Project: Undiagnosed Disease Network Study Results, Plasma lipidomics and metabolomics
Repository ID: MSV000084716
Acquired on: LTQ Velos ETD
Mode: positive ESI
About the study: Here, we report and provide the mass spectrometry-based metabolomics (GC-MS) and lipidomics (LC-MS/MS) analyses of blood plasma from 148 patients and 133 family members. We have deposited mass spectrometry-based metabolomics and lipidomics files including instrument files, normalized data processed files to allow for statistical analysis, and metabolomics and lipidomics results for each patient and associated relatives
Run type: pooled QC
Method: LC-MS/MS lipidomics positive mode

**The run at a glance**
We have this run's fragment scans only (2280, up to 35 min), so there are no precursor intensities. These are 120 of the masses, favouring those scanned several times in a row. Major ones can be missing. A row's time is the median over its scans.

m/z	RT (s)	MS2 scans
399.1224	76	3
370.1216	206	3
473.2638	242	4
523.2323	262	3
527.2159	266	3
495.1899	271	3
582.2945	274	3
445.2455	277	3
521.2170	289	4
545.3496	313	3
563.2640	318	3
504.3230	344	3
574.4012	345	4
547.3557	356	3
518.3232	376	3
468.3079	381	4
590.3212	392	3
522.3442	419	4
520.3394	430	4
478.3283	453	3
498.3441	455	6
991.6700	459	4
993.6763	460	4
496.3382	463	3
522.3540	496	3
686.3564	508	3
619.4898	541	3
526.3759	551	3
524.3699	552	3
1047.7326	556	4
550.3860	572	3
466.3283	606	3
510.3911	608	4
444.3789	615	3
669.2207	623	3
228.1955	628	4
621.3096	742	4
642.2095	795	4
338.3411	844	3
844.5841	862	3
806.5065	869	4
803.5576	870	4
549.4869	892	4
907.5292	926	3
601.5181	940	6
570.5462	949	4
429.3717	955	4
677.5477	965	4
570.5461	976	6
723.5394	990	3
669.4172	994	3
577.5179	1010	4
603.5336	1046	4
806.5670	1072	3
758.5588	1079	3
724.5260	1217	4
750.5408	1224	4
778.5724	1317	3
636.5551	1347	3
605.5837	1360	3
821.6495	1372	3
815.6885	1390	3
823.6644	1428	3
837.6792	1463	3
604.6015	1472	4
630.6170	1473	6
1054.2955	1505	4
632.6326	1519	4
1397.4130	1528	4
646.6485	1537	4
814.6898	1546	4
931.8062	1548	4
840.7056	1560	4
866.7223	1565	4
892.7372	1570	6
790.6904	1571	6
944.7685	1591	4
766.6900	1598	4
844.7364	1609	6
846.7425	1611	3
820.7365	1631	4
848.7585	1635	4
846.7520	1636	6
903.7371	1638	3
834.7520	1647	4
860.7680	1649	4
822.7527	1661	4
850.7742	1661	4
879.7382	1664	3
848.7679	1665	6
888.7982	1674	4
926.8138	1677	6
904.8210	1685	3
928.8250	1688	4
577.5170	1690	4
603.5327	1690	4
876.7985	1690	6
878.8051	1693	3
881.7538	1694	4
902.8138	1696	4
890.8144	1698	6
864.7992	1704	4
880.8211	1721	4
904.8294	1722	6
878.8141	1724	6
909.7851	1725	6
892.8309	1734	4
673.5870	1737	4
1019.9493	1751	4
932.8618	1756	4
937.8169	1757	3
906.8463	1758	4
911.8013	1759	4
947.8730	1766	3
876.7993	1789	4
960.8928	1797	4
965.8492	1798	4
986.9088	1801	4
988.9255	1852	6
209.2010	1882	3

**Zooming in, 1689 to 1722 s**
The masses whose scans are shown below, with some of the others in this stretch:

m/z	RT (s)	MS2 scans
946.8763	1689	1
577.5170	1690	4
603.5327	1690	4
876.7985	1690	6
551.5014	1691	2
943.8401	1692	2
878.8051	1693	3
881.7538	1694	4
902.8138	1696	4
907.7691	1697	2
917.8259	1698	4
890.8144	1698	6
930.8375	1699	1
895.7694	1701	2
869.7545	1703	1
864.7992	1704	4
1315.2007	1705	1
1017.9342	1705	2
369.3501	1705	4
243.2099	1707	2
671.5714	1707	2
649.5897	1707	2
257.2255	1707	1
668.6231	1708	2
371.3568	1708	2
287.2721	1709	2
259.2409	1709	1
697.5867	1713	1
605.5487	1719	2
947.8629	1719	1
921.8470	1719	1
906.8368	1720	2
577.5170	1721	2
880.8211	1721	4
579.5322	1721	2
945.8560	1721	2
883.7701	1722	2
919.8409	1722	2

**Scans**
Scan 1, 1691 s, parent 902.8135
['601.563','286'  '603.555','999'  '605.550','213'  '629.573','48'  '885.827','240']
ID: Best ion formula, uncertain: C57H108NO6+.
Peak formulas, by exact mass:
603.555 = C36H75O6+
605.550 = C39H73O4+
629.573 = C38H77O6+

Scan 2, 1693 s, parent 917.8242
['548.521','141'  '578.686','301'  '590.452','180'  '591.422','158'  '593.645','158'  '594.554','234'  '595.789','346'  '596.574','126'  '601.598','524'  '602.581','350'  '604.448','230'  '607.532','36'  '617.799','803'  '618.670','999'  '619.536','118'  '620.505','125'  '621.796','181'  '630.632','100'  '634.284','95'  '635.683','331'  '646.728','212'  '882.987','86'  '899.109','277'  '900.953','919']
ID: Ion formula C57H109N2O6+; adduct and structure open. Another ion of the same compound would help confirm this.

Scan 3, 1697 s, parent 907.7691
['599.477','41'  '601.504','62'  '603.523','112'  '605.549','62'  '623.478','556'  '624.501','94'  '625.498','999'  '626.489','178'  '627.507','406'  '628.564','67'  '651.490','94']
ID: Ion formula C57H104NaO6+; adduct and structure open. This scan alone may not settle the call.

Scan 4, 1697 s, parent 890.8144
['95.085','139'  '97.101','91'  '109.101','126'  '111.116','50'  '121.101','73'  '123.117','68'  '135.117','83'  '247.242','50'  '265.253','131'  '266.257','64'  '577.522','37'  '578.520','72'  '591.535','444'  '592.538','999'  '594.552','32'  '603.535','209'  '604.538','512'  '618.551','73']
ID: triacylglycerol; TG 53:2; C56H104O6; [M+NH4]+. Sum composition; the individual chains are not resolved.
Peak formulas, by exact mass:
95.085 = C7H11+
97.101 = C7H13+
109.101 = C8H13+
111.116 = C8H15+
121.101 = C9H13+
123.117 = C9H15+
135.117 = C10H15+
247.242 = C18H31+
265.253 = C18H33O+
591.535 = C38H71O4+
603.535 = C39H71O4+

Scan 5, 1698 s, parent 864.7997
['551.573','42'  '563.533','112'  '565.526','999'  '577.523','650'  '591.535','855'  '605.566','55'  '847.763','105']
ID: Ion formula C54H106NO6+; adduct and structure open.

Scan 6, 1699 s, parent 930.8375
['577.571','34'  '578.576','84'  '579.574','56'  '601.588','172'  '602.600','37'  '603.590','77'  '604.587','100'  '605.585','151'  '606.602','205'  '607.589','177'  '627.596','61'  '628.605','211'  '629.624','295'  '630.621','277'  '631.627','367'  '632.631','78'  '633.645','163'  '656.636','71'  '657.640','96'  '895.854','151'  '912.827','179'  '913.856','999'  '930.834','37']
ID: Ion formula C59H110NO6+; adduct and structure open. What was isolated is the M+2 isotope of that ion.

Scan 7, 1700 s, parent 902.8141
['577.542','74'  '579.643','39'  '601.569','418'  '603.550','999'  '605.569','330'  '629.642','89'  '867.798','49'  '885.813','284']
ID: Best ion formula, uncertain: C57H108NO6+.

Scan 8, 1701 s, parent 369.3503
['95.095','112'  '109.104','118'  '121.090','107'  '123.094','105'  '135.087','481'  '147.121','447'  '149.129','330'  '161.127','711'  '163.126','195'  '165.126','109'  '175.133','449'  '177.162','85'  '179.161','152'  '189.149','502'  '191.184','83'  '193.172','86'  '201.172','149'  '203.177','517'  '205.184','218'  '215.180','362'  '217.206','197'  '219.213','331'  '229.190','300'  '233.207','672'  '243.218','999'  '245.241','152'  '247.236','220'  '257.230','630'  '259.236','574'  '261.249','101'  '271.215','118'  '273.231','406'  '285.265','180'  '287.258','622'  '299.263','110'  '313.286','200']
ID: Best ion formula, uncertain: C27H45+. This scan alone may not settle the call. Some main peaks are unassigned, so the spectrum may be mixed.

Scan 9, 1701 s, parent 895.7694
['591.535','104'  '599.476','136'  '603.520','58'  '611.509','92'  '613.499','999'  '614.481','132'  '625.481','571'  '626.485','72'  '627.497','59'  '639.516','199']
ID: Appears at about the same time as scan 4, and together they fit one molecule, C56H104O6, as [M+NH4]+ there and [M+Na]+ here. The ion is then C56H104NaO6+.

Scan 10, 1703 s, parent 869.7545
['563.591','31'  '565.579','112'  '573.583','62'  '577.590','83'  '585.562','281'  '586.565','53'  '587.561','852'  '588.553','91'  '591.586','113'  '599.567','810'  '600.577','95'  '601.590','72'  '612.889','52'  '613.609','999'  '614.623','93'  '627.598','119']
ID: Ion formula C54H102NaO6+; adduct and structure open. This scan alone may not settle the call.

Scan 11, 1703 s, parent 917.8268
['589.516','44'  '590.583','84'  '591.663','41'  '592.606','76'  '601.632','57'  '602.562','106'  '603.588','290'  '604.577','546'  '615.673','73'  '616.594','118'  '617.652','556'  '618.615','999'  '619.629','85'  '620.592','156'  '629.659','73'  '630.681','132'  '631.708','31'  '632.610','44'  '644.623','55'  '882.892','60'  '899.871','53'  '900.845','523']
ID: Best ion formula, uncertain: C57H109N2O6+. Another ion of the same compound would help confirm this.

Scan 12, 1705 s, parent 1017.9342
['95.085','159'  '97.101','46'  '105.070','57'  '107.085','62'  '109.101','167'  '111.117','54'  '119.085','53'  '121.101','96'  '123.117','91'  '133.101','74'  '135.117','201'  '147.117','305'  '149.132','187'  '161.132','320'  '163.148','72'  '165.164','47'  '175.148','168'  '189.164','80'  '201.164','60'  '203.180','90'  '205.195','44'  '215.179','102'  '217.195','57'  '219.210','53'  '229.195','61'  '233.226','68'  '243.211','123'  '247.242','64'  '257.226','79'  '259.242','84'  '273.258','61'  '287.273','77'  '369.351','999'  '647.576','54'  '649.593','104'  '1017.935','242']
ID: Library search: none. No confident formula. Small ions: 163.148 C12H19+, 161.132 C12H17+, 149.132 C11H17+, 147.117 C11H15+, 135.117 C10H15+, 133.101 C10H13+, 123.117 C9H15+, 121.101 C9H13+, 119.085 C9H11+, 111.117 C8H15+, 109.101 C8H13+, 107.085 C8H11+, 105.070 C8H9+, 95.085 C7H11+.

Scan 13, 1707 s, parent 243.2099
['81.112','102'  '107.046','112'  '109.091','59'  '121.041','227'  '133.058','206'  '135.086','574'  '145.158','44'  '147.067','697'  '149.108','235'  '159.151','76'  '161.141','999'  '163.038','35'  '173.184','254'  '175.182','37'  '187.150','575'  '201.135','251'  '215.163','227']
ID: Ion formula C18H27+; adduct and structure open. This scan alone may not settle the call. Some main peaks are unassigned, so the spectrum may be mixed.

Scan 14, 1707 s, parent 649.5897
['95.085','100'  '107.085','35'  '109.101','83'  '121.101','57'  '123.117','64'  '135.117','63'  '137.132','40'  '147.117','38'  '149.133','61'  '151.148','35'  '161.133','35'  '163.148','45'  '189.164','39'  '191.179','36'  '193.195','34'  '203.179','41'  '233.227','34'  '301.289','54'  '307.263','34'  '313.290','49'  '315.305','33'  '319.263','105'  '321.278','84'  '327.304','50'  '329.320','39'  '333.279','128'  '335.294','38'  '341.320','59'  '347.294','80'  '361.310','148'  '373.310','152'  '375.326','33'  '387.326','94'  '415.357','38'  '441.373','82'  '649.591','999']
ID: Best ion formula, uncertain: C45H77O2+.
Peak formulas, by exact mass:
95.085 = C7H11+
107.085 = C8H11+
109.101 = C8H13+
121.101 = C9H13+
123.117 = C9H15+
135.117 = C10H15+
137.132 = C10H17+
147.117 = C11H15+
149.133 = C11H17+
151.148 = C11H19+
161.133 = C12H17+
163.148 = C12H19+
189.164 = C14H21+
191.179 = C14H23+
193.195 = C14H25+
203.179 = C15H23+
233.227 = C17H29+
301.289 = C22H37+
307.263 = C20H35O2+
313.290 = C23H37+
315.305 = C23H39+
319.263 = C21H35O2+
321.278 = C21H37O2+
327.304 = C24H39+
329.320 = C24H41+
333.279 = C22H37O2+
335.294 = C22H39O2+
341.320 = C25H41+
347.294 = C23H39O2+
361.310 = C24H41O2+
373.310 = C25H41O2+
375.326 = C25H43O2+
387.326 = C26H43O2+
415.357 = C28H47O2+
441.373 = C30H49O2+
649.591 = C45H77O2+ precursor

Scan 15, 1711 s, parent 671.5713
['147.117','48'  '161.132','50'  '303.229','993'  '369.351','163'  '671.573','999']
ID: Tentative: CE 18:2 (C45H76O2, [M+Na]+). Belongs to cholesteryl ester.
Peak formulas, by exact mass:
161.132 = C12H17+
303.229 = C18H32NaO2+
369.351 = C27H45+
671.573 = C45H76NaO2+ precursor

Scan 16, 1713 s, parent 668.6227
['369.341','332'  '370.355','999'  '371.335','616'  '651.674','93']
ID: Best ion formula, uncertain: C45H80NO2+. What was isolated is the M+2 isotope of that ion.

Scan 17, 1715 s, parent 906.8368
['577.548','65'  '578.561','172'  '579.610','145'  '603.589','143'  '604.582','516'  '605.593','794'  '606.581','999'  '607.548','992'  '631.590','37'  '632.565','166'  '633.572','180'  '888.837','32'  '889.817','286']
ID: Ion formula C57H110NO6+; adduct and structure open. What was isolated is the M+2 isotope of that ion.

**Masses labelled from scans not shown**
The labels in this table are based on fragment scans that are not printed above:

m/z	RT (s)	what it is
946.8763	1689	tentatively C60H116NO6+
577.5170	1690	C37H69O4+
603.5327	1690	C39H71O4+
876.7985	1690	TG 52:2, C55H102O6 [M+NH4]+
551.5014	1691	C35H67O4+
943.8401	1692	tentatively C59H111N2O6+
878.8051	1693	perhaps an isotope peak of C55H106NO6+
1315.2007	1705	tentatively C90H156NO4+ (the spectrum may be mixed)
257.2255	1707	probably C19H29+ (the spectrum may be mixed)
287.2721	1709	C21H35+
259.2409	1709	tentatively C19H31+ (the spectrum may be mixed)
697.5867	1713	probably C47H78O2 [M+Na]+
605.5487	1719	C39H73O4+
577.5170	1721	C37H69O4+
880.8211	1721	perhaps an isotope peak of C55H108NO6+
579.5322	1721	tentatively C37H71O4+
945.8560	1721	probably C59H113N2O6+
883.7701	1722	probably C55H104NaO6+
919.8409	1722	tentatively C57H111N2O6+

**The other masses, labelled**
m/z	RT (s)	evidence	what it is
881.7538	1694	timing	probably [M+Na]+ of the molecule that gives 876.7985 (TG 52:2)
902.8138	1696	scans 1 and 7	tentatively C57H108NO6+
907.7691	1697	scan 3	probably C57H104NaO6+
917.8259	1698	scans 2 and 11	probably C57H109N2O6+
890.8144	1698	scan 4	TG 53:2, C56H104O6 [M+NH4]+
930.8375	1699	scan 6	perhaps an isotope peak of C59H110NO6+
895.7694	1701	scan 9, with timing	probably [M+Na]+ of the molecule that gives 890.8144 (TG 53:2)
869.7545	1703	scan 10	probably C54H102NaO6+
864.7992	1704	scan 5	probably C54H106NO6+
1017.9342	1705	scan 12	no label
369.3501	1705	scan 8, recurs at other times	tentatively C27H45+ (the spectrum may be mixed) (perhaps background, or a peak's tail)
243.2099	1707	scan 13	probably C18H27+ (the spectrum may be mixed)
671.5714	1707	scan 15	tentatively CE 18:2 or an isomer, C45H76O2 [M+Na]+
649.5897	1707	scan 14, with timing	probably [M+H]+ of the molecule that gives 671.5714 (tentatively CE 18:2 or an isomer)
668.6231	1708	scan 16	perhaps an isotope peak of C45H80NO2+
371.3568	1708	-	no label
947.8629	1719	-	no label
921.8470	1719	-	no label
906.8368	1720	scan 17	perhaps an isotope peak of C57H110NO6+

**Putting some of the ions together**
- At 1690 s, 2 masses probably come from one molecule, TG 52:2 (C55H102O6): 876.7985 [M+NH4]+ and 881.7538 [M+Na]+.
- At 1698 s, 2 masses probably come from one molecule, TG 53:2 (C56H104O6): 890.8144 [M+NH4]+ and 895.7694 [M+Na]+.
- At 1707 s, 2 masses probably come from one molecule, tentatively CE 18:2 or an isomer (C45H76O2): 671.5714 [M+Na]+ and 649.5897 [M+H]+.